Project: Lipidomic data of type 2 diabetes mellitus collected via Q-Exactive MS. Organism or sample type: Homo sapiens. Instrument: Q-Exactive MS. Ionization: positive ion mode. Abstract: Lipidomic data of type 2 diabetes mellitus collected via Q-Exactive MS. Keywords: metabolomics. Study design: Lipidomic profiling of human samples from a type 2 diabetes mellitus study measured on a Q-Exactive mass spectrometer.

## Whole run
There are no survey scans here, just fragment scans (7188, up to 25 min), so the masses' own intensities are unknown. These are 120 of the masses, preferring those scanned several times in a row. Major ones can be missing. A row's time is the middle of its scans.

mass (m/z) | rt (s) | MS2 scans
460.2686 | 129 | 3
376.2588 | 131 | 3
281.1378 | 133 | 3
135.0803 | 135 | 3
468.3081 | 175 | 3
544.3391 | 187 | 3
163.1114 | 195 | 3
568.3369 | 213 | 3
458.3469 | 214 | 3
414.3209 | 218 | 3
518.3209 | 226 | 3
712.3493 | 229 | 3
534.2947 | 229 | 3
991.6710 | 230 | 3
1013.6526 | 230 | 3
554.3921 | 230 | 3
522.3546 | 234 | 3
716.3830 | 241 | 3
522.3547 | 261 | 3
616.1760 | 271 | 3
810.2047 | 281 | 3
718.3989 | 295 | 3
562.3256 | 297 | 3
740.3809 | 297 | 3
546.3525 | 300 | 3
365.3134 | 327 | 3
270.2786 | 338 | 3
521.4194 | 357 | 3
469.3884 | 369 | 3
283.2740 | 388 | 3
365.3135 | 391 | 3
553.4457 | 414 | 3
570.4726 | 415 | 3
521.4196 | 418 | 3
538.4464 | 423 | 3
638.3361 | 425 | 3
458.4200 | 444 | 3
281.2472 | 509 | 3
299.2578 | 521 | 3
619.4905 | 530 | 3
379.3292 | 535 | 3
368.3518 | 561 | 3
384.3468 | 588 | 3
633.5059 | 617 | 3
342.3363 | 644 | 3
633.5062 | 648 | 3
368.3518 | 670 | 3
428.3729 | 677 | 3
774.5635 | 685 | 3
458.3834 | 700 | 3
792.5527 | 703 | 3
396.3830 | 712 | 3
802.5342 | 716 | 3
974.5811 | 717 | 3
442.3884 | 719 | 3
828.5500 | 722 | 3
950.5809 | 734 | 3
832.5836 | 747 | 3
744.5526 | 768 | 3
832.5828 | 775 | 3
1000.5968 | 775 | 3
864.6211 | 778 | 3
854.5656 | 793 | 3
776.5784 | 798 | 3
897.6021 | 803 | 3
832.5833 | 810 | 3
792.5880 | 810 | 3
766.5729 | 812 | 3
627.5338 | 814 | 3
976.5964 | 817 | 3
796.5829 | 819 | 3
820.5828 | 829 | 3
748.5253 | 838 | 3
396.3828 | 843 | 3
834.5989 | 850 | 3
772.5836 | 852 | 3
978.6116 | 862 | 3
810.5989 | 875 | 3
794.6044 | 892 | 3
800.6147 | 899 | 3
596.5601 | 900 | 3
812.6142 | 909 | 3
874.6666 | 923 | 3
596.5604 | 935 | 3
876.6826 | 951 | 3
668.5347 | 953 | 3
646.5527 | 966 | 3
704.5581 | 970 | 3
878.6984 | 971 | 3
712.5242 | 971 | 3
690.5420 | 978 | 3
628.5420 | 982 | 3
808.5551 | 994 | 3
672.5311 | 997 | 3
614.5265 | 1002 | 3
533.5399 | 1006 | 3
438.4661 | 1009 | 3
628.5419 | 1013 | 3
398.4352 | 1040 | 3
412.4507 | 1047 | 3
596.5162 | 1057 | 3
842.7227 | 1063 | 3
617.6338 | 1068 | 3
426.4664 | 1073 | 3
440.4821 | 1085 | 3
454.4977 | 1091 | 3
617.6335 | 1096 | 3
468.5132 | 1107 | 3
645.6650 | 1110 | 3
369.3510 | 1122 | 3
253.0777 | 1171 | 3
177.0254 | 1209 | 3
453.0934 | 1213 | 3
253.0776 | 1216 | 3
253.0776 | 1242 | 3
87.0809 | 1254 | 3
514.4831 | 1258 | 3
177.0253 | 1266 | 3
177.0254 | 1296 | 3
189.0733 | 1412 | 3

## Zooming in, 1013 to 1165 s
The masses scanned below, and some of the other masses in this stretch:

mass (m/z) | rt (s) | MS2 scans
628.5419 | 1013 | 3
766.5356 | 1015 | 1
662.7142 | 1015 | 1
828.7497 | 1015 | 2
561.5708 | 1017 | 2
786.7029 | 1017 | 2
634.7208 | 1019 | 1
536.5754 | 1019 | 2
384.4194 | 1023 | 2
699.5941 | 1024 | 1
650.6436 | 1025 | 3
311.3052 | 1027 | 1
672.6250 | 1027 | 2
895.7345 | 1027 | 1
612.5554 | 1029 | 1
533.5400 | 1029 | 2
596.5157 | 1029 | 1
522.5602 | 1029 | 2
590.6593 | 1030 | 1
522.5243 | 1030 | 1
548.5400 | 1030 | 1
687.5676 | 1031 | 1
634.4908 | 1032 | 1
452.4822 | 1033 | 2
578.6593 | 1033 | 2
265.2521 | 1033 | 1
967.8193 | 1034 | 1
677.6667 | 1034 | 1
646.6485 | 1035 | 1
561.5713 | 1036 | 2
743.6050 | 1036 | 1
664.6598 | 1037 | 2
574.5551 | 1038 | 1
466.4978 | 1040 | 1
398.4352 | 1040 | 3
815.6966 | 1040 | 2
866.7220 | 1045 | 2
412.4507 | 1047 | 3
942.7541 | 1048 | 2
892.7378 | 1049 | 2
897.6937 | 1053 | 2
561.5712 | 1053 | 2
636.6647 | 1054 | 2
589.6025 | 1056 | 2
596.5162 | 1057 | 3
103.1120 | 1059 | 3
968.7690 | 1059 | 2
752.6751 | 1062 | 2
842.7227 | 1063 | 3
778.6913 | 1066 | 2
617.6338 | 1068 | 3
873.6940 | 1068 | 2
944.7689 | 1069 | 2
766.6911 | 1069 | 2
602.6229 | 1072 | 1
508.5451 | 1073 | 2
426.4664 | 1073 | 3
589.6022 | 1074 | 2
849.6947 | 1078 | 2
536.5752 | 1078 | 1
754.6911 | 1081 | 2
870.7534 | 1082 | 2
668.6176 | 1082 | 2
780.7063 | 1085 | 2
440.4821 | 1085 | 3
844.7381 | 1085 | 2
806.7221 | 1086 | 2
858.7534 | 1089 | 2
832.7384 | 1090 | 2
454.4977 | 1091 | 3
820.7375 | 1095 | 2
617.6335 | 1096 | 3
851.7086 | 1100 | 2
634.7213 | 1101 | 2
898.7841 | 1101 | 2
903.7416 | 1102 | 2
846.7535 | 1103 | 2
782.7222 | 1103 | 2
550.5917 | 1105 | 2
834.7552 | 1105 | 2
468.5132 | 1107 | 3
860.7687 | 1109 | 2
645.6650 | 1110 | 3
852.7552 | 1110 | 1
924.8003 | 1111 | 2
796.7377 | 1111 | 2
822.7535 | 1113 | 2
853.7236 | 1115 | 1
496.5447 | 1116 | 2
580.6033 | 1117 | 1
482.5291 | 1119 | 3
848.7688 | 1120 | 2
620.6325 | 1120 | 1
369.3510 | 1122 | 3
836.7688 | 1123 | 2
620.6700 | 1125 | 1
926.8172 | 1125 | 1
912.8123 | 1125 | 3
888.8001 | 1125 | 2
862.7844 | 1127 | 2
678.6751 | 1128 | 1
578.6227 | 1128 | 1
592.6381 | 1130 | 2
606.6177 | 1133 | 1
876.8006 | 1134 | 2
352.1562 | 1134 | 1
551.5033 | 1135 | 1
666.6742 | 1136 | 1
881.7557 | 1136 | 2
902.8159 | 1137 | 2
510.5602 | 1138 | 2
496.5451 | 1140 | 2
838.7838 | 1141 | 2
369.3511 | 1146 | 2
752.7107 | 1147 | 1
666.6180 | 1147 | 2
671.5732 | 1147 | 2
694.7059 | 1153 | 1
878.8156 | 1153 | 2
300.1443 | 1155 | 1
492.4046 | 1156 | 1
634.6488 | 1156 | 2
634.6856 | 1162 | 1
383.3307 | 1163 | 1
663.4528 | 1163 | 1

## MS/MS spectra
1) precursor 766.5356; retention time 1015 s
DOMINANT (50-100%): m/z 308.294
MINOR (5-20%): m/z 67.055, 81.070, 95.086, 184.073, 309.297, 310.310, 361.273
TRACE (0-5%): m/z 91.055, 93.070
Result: Ion formula C43H77NO8P+; adduct and structure open.

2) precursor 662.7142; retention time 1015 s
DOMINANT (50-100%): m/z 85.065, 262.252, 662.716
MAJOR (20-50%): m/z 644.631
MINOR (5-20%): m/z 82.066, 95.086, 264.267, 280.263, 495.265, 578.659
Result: Low-mass fragments fit 95.086 C7H11+, 85.065 C5H9O+, 82.066 C5H8N+.

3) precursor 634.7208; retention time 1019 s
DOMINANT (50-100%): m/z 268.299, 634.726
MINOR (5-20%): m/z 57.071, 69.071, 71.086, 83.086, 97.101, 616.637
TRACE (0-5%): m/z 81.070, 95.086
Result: Low-mass fragments fit 97.101 C7H13+, 95.086 C7H11+, 83.086 C6H11+, 81.070 C6H9+, 71.086 C5H11+, 69.071 C5H9+.

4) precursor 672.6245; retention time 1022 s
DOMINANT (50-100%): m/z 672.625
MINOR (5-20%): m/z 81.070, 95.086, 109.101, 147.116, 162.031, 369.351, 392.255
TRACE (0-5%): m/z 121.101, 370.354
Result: Best ion formula, uncertain: C42H83NNaO3+. This ion alone may not settle the call.
Annotated peaks:
  672.625: precursor
  121.101: C9H13+
  109.101: C8H13+
  95.086: C7H11+
  81.070: C6H9+

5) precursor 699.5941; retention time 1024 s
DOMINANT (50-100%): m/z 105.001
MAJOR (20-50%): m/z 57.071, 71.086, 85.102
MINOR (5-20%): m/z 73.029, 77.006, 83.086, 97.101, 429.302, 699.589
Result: C42H83O5S+; most likely C42H82O5S as [M+H]+. No structure assigned. Class: Carboxylic acids and derivatives.
Annotated peaks:
  699.589: precursor
  105.001: C3H5O2S+
  97.101: C7H13+
  85.102: C6H13+
  83.086: C6H11+
  77.006: C2H5OS+
  73.029: C3H5O2+
  71.086: C5H11+
  57.071: C4H9+

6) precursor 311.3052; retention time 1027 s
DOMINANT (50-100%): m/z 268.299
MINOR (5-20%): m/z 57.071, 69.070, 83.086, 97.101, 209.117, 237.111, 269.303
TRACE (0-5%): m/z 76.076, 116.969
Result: Ion formula C19H39N2O+; adduct and structure open.

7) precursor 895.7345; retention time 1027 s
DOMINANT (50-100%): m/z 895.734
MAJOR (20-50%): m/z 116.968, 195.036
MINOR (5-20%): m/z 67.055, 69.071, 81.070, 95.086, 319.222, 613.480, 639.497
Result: Ion formula C55H100NaO7+; adduct and structure open. Class: Glycerolipids.
Annotated peaks:
  895.734: precursor
  639.497: C39H68NaO5+
  613.480: C37H66NaO5+
  95.086: C7H11+
  81.070: C6H9+
  69.071: C5H9+
  67.055: C5H7+

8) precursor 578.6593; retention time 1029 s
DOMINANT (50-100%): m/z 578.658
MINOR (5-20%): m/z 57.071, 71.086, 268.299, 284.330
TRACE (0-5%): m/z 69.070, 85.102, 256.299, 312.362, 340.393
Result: Best ion formula, uncertain: C40H84N+.

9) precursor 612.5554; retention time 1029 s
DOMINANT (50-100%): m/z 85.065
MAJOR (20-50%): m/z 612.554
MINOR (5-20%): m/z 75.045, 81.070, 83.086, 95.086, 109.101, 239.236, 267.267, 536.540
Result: Best ion formula, uncertain: C37H74NO5+.
Annotated peaks:
  612.554: precursor
  536.540: C35H70NO2+ (loss of C2H4O3)
  109.101: C8H13+
  95.086: C7H11+
  85.065: C5H9O+
  83.086: C6H11+
  81.070: C6H9+
  75.045: C3H7O2+

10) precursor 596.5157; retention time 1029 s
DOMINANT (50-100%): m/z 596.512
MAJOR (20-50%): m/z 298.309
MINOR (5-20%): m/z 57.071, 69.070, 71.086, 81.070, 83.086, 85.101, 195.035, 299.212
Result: Low-mass fragments fit 85.101 C6H13+, 83.086 C6H11+, 81.070 C6H9+, 71.086 C5H11+, 69.070 C5H9+.

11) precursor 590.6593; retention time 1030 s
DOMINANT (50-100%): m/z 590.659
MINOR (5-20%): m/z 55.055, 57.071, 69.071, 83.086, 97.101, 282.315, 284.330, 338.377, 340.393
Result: C41H84N+; most likely C41H84N as [M]+. No structure assigned. Class: Organonitrogen compounds.
Chance of each structure for C41H84N [M]+:
  21% [(Z)-docos-13-enyl]-heptadecyl-dimethylazanium, CCCCCCCCC=CCCCCCCCCCCCC[N+](C)(C)CCCCCCCCCCCCCCCCC
  79% not listed
Annotated peaks:
  590.659: precursor
  97.101: C7H13+
  83.086: C6H11+
  69.071: C5H9+
  57.071: C4H9+
  55.055: C4H7+

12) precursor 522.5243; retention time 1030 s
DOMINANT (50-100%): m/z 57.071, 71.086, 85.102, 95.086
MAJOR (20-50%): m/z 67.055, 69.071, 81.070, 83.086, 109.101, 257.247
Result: C34H68NO2+; most likely C34H67NO2 as [M+H]+. No structure assigned.
Annotated peaks:
  109.101: C8H13+
  95.086: C7H11+
  85.102: C6H13+
  83.086: C6H11+
  81.070: C6H9+
  71.086: C5H11+
  69.071: C5H9+
  67.055: C5H7+
  57.071: C4H9+

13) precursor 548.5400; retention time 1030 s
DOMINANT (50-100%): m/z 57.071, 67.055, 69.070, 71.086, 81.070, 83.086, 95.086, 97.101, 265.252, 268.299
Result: Best ion formula, uncertain: C36H70NO2+.
Chance of each structure for C36H69NO2 [M+H]+:
  10% [[(Z)-octadec-9-enyl]amino] (Z)-octadec-9-enoate, CCCCCCCCC=CCCCCCCCCNOC(=O)CCCCCCCC=CCCCCCCCC
  5% [(Z)-18-aminooctadec-9-enyl] (Z)-octadec-9-enoate, CCCCCCCCC=CCCCCCCCC(=O)OCCCCCCCCC=CCCCCCCCCN
  85% not listed
Annotated peaks:
  97.101: C7H13+
  95.086: C7H11+
  83.086: C6H11+
  81.070: C6H9+
  71.086: C5H11+
  69.070: C5H9+
  67.055: C5H7+
  57.071: C4H9+

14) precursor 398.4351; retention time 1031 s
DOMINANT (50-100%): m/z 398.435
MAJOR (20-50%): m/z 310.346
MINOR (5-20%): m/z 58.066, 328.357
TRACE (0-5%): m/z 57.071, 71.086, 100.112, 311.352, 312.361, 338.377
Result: Ion formula C26H56NO+; adduct and structure open.

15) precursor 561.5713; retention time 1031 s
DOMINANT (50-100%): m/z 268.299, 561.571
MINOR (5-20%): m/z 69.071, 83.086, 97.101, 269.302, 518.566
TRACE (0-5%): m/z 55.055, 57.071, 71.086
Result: Best ion formula, uncertain: C37H73N2O+.

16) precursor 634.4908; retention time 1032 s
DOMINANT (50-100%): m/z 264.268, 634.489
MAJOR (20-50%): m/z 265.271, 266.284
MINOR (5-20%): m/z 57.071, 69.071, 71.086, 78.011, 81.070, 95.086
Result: Low-mass fragments fit 95.086 C7H11+, 81.070 C6H9+, 71.086 C5H11+, 69.071 C5H9+.

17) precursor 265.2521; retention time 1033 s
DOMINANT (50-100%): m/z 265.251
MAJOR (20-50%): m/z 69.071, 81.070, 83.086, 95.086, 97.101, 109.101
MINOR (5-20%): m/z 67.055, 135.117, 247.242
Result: Losses from the precursor: H2O to 247.242. Tentative formulas, best first: C18H33O+, score 0.97. If C18H33O+: assigned ions: 247.242 C18H31+, 135.117 C10H15+, 109.101 C8H13+, 97.101 C7H13+, 95.086 C7H11+, 83.086 C6H11+, 81.070 C6H9+, 69.071 C5H9+, 67.055 C5H7+.

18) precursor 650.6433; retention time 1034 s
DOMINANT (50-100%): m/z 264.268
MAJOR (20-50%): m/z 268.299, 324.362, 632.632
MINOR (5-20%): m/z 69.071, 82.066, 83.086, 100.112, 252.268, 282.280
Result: Lipid: Cer 18:1;O2/24:0 (C42H83NO3, [M+H]+).
Annotated peaks:
  282.280: C18H36NO+
  252.268: C17H34N+
  100.112: C6H14N+
  83.086: C6H11+
  82.066: C5H8N+
  69.071: C5H9+

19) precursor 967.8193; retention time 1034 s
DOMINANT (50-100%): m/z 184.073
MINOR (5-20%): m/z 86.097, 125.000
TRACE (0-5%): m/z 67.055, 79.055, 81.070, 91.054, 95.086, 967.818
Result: Best ion formula, uncertain: C57H112N2O7P+.
Annotated peaks:
  967.818: precursor
  184.073: C5H15NO4P+
  125.000: C2H6O4P+
  86.097: C5H12N+

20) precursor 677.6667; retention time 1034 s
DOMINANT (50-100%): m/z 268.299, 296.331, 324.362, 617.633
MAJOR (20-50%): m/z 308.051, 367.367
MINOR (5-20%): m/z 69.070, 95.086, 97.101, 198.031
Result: Low-mass fragments fit 97.101 C7H13+, 95.086 C7H11+, 69.070 C5H9+.

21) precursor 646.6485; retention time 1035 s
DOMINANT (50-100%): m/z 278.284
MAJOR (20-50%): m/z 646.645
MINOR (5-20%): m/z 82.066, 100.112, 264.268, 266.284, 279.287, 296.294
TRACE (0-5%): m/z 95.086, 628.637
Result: Ion formula C43H84NO2+; adduct and structure open.

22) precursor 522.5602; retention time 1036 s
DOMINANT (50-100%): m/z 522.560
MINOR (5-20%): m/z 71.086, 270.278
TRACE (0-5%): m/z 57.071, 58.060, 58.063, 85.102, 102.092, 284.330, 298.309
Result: C35H72NO+; most likely C35H71NO as [M+H]+. No structure assigned.

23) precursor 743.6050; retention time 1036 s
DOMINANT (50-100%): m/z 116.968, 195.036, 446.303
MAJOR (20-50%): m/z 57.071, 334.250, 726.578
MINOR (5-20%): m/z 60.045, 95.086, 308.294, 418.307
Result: Low-mass fragments fit 95.086 C7H11+.

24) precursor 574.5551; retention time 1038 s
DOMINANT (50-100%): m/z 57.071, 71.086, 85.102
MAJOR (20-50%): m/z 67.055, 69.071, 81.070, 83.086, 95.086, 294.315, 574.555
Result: Low-mass fragments fit 95.086 C7H11+, 85.102 C6H13+, 83.086 C6H11+, 81.070 C6H9+, 71.086 C5H11+, 67.055 C5H7+.

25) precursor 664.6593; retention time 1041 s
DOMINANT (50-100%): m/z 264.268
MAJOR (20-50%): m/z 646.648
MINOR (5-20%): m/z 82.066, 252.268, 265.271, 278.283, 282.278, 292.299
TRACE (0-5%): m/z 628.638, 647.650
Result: The fragments point to ceramide: Cer 18:1;O2/25:0, C43H85NO3, [M+H]+. Double-bond positions are not determined.
Annotated peaks:
  82.066: C5H8N+

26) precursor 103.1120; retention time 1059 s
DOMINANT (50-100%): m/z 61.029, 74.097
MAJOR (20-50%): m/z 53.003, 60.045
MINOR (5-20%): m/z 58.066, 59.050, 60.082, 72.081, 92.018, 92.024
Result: Low-mass fragments fit 74.097 C4H12N+.

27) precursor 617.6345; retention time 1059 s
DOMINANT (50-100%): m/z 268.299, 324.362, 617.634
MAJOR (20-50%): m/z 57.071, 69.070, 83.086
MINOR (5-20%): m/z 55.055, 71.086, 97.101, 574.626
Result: Best ion formula, uncertain: C41H81N2O+.
Chance of each structure for C41H80N2O [M+H]+:
  16% CCCCCCCCC=CCCCCCCCCCCCCNC(=O)NCCCCCCCCC=CCCCCCCCC (in silico)
  84% not listed
Annotated peaks:
  617.634: precursor
  324.362: C22H46N+
  97.101: C7H13+
  83.086: C6H11+
  71.086: C5H11+
  69.070: C5H9+
  57.071: C4H9+
  55.055: C4H7+

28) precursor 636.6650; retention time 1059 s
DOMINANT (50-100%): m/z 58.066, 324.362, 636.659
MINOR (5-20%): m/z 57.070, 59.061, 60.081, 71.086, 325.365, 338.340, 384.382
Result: Low-mass fragments fit 71.086 C5H11+, 60.081 C3H10N+, 57.070 C4H9+.

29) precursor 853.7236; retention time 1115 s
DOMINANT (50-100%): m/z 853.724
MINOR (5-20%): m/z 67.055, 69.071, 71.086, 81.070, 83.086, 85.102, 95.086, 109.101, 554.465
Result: C53H98NaO6+; most likely C53H98O6 as [M+Na]+. No structure assigned.
Annotated peaks:
  853.724: precursor
  109.101: C8H13+
  95.086: C7H11+
  85.102: C6H13+
  83.086: C6H11+
  81.070: C6H9+
  71.086: C5H11+
  69.071: C5H9+
  67.055: C5H7+

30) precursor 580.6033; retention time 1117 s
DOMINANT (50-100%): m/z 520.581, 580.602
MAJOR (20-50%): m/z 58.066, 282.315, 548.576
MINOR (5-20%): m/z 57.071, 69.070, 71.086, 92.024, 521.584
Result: Best ion formula, uncertain: C38H78NO2+. This scan alone may not settle the call.
Annotated peaks:
  580.602: precursor
  548.576: C37H74NO+ (loss of CH4O)
  282.315: C19H40N+
  71.086: C5H11+
  69.070: C5H9+
  58.066: C3H8N+
  57.071: C4H9+

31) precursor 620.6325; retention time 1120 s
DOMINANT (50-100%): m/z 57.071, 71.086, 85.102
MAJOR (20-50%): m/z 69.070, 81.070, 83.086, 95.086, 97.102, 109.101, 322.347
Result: Low-mass fragments fit 109.101 C8H13+, 97.102 C7H13+, 95.086 C7H11+, 85.102 C6H13+, 83.086 C6H11+, 81.070 C6H9+, 71.086 C5H11+, 69.070 C5H9+.

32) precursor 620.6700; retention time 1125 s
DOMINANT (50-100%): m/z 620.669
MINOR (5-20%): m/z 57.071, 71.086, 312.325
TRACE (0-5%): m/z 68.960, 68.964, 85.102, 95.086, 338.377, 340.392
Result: Low-mass fragments fit 95.086 C7H11+, 85.102 C6H13+, 71.086 C5H11+.

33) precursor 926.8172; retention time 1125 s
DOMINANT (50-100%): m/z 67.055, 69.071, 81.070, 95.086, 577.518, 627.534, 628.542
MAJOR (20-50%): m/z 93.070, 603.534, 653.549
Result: Ion formula C59H108NO6+; adduct and structure open. Class: Glycerolipids.
Annotated peaks:
  627.534: C41H71O4+
  95.086: C7H11+
  93.070: C7H9+
  81.070: C6H9+
  69.071: C5H9+
  67.055: C5H7+

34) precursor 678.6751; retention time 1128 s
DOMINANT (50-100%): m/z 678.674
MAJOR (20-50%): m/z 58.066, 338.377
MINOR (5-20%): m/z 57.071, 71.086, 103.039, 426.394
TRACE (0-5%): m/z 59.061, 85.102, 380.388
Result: Best ion formula, uncertain: C44H88NO3+.
Annotated peaks:
  678.674: precursor
  426.394: C26H52NO3+
  380.388: C25H50NO+
  103.039: C4H7O3+
  85.102: C6H13+
  71.086: C5H11+
  58.066: C3H8N+
  57.071: C4H9+

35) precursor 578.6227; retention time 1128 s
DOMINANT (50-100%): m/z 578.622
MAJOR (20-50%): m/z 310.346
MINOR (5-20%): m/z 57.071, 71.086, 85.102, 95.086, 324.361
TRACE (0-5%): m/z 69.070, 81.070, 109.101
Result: Best ion formula, uncertain: C39H80NO+.
Annotated peaks:
  578.622: precursor
  109.101: C8H13+
  95.086: C7H11+
  85.102: C6H13+
  81.070: C6H9+
  71.086: C5H11+
  69.070: C5H9+
  57.071: C4H9+

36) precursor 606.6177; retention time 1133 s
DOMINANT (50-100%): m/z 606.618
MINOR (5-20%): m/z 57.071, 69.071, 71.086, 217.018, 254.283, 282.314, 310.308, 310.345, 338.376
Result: Low-mass fragments fit 69.071 C5H9+.

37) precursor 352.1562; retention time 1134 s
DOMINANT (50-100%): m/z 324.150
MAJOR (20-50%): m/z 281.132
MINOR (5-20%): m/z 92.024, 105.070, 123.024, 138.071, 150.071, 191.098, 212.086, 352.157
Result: Low-mass fragments fit 105.070 C8H9+.

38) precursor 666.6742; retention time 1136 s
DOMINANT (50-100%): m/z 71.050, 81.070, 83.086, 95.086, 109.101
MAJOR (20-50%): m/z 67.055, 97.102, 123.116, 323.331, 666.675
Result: Tentative formulas, best first: C43H88NO3+, score 0.94. Top candidate: [M+H]+ of C43H87NO3. If C43H88NO3+: fragments: 323.331 C22H43O+, 123.116 C9H15+, 109.101 C8H13+, 97.102 C7H13+, 95.086 C7H11+, 83.086 C6H11+, 81.070 C6H9+, 71.050 C4H7O+, 67.055 C5H7+.

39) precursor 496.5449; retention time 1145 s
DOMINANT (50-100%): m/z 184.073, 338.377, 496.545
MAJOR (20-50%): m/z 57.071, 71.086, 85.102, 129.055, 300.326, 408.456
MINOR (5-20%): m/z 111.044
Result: Low-mass fragments fit 129.055 C6H9O3+, 111.044 C6H7O2+, 85.102 C6H13+, 71.086 C5H11+.

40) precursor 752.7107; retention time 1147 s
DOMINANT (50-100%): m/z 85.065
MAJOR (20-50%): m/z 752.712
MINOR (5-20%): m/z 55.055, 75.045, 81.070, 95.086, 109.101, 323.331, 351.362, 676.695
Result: Best ion formula, uncertain: C47H94NO5+.
Annotated peaks:
  752.712: precursor
  351.362: C24H47O+
  323.331: C22H43O+
  109.101: C8H13+
  95.086: C7H11+
  85.065: C5H9O+
  81.070: C6H9+
  75.045: C3H7O2+
  55.055: C4H7+

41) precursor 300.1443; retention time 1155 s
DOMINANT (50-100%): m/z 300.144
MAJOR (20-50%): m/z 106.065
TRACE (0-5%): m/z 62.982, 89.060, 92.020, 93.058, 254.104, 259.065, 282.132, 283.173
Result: Tentative formulas, best first: C14H22NO6+, score 0.78. Top candidate: [M+H]+ of C14H21NO6. If C14H22NO6+: assigned ions: 106.065 C7H8N+, 89.060 C4H9O2+.

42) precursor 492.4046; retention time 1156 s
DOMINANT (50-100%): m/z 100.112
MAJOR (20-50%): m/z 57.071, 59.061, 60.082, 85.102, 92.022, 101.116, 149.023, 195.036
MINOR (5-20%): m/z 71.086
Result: Best ion formula, uncertain: C30H54NO4+. The call may need more than this one scan.
Annotated peaks:
  149.023: C8H5O3+
  85.102: C6H13+
  71.086: C5H11+
  57.071: C4H9+

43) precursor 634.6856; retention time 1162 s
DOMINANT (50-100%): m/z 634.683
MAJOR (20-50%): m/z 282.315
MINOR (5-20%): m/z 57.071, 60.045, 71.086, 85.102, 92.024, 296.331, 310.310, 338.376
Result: Low-mass fragments fit 85.102 C6H13+, 60.045 C2H6NO+.

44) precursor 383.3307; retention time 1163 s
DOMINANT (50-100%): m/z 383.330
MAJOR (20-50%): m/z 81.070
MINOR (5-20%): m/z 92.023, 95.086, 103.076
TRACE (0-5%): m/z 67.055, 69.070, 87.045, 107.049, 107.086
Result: C27H43O+; most likely C27H42O as [M+H]+. No structure assigned. Class: Steroids and steroid derivatives.
Chance of each structure for C27H42O [M+H]+:
  38% 3,5-cholestadien-7-one, CC(C)CCCC(C)C1CCC2C3C(=O)C=C4C=CCCC4(C)C3CCC12C
  13% CC(C)CCCC(C)C1CCC2C3=CC=C4CC(=O)CCC4(C)C3CCC21C
  6% CC(C)CCCC(C)C1CCC2C3C(C=O)=C4C=CCCC4(C)C3CCC12C
  3% CC(C)CCCC(C)C1CCC2C3CC(=O)C4=CC=CCC4(C)C3CCC12C
  40% not listed
Annotated peaks:
  383.330: precursor
  107.086: C8H11+
  107.049: C7H7O+
  95.086: C7H11+
  81.070: C6H9+
  69.070: C5H9+
  67.055: C5H7+

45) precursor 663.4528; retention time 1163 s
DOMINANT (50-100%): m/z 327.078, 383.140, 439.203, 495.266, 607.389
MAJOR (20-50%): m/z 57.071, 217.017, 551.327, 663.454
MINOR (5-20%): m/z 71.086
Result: [M+H]+ of C42H63O4P; probably Tris(2,4-di-tert-butylphenyl)phosphate, CC(C)(C)c1ccc(OP(=O)(Oc2ccc(C(C)(C)C)cc2C(C)(C)C)Oc2ccc(C(C)(C)C)cc2C(C)(C)C)c(C(C)(C)C)c1 or a near isomer.

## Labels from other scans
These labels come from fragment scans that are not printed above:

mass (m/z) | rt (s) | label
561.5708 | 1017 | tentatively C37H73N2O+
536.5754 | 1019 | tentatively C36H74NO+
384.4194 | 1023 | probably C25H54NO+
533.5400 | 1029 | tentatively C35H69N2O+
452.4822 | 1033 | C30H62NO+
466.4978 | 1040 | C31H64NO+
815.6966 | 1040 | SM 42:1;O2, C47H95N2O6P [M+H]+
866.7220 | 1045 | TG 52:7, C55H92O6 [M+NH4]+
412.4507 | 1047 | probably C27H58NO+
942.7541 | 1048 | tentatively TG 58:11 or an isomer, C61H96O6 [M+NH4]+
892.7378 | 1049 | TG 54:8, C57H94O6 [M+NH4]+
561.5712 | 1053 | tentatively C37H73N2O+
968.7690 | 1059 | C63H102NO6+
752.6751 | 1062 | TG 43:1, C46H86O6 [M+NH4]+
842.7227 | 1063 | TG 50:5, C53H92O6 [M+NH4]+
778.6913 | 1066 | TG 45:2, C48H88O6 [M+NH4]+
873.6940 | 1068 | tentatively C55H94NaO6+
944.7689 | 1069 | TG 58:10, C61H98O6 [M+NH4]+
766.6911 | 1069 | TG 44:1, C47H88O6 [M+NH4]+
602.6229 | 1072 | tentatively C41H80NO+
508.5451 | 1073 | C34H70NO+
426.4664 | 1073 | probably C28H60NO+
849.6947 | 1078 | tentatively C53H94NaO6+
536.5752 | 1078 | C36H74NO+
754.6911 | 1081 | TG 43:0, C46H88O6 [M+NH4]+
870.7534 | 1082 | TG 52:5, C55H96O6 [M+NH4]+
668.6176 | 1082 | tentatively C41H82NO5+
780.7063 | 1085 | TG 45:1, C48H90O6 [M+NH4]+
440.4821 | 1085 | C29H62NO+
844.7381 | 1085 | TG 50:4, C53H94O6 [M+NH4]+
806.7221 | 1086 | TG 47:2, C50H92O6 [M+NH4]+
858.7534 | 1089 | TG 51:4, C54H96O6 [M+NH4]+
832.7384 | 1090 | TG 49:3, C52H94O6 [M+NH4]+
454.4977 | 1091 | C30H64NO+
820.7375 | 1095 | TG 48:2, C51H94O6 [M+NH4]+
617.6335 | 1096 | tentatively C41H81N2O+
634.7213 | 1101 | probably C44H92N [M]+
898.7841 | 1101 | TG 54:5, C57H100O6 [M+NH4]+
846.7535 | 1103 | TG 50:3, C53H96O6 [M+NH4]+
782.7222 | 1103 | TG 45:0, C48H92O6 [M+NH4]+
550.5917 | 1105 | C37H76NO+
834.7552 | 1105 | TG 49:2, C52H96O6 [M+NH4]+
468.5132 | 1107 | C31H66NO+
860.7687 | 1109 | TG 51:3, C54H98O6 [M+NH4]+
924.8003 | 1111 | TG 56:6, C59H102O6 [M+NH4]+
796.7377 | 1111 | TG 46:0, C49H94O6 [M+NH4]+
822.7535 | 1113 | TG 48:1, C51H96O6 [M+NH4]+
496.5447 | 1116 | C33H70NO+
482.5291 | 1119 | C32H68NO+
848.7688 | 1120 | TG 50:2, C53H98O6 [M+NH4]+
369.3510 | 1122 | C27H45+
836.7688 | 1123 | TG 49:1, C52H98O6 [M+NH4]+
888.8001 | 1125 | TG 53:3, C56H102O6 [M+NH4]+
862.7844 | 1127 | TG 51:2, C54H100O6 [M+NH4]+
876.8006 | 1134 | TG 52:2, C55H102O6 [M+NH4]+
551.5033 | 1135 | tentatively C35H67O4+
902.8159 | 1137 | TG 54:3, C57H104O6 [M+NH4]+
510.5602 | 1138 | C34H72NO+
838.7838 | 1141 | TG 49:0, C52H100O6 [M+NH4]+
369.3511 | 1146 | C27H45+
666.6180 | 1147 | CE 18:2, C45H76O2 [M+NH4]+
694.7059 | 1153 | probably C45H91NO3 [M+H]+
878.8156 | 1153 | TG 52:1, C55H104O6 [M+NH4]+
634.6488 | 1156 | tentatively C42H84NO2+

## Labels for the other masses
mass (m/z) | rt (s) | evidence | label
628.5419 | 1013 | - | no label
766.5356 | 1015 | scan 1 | probably C43H77NO8P+
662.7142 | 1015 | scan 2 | no label
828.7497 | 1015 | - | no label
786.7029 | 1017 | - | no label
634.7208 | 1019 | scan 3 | no label
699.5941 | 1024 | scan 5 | probably C42H82O5S [M+H]+
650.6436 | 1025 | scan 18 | Cer 18:1;O2/24:0, C42H83NO3 [M+H]+
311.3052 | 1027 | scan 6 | probably C19H39N2O+
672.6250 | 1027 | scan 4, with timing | probably [M+Na]+ of the molecule that gives 650.6436 (Cer 18:1;O2/24:0)
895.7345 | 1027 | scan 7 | C55H100NaO7+
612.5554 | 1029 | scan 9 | tentatively C37H74NO5+
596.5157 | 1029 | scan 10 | no label
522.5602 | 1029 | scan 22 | probably C35H71NO [M+H]+
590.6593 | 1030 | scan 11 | probably C41H84N [M]+
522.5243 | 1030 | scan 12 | probably C34H67NO2 [M+H]+
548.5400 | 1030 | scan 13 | tentatively C36H70NO2+
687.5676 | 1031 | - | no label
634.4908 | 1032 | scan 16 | no label
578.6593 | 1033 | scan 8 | tentatively C40H84N+
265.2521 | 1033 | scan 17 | no label
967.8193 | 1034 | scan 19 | tentatively C57H112N2O7P+
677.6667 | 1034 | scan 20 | no label
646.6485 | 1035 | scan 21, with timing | probably [M+H-H2O]+ of the molecule that gives 664.6598 (Cer 18:1;O2/25:0)
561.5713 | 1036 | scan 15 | tentatively C37H73N2O+
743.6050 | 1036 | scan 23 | no label
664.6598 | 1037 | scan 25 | Cer 18:1;O2/25:0, C43H85NO3 [M+H]+
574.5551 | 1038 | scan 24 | no label
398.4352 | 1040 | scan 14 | probably C26H56NO+
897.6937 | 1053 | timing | probably [M+Na]+ of the molecule that gives 892.7378 (TG 54:8)
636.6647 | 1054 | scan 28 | no label
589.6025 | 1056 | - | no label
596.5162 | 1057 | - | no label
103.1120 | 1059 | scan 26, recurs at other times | no label (perhaps background, or a peak's tail)
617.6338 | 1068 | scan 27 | tentatively C41H81N2O+
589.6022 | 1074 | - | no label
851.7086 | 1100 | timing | probably [M+Na]+ of the molecule that gives 846.7535 (TG 50:3)
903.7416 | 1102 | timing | probably [M+Na]+ of the molecule that gives 898.7841 (TG 54:5)
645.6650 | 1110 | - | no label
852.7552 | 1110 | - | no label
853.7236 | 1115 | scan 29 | probably C53H98O6 [M+Na]+
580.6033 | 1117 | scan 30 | tentatively C38H78NO2+
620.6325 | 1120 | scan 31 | no label
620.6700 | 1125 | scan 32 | no label
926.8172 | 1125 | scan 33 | C59H108NO6+
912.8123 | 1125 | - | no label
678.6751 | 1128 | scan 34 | tentatively C44H88NO3+
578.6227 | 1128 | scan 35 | tentatively C39H80NO+
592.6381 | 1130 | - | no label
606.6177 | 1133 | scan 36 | no label
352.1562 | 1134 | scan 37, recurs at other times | no label (perhaps background, or a peak's tail)
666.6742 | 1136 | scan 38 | no label
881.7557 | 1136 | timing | probably [M+Na]+ of the molecule that gives 876.8006 (TG 52:2)
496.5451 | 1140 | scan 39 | no label
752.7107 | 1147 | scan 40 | tentatively C47H94NO5+
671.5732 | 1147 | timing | probably [M+Na]+ of the molecule that gives 666.6180 (CE 18:2)
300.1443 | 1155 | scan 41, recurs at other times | no label (perhaps background, or a peak's tail)
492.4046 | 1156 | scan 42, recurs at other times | tentatively C30H54NO4+ (perhaps background, or a peak's tail)
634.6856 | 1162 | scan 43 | no label
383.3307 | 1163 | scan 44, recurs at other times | probably C27H42O [M+H]+ (perhaps background, or a peak's tail)
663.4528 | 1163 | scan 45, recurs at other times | likely Tris(2,4-di-tert-butylphenyl)phosphate or an isomer, C42H63O4P [M+H]+, usually a lab contaminant (perhaps background, or a peak's tail)

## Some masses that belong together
- At 1025 s, 2 masses probably come from one molecule, Cer 18:1;O2/24:0 (C42H83NO3): 650.6436 [M+H]+ and 672.6250 [M+Na]+.
- At 1037 s, 2 masses probably come from one molecule, Cer 18:1;O2/25:0 (C43H85NO3): 664.6598 [M+H]+ and 646.6485 [M+H-H2O]+.
- At 1049 s, 2 masses probably come from one molecule, TG 54:8 (C57H94O6): 892.7378 [M+NH4]+ and 897.6937 [M+Na]+.
- At 1101 s, 2 masses probably come from one molecule, TG 54:5 (C57H100O6): 898.7841 [M+NH4]+ and 903.7416 [M+Na]+.
- At 1103 s, 2 masses probably come from one molecule, TG 50:3 (C53H96O6): 846.7535 [M+NH4]+ and 851.7086 [M+Na]+.
- At 1134 s, 2 masses probably come from one molecule, TG 52:2 (C55H102O6): 876.8006 [M+NH4]+ and 881.7557 [M+Na]+.
- At 1147 s, 2 masses probably come from one molecule, CE 18:2 (C45H76O2): 666.6180 [M+NH4]+ and 671.5732 [M+Na]+.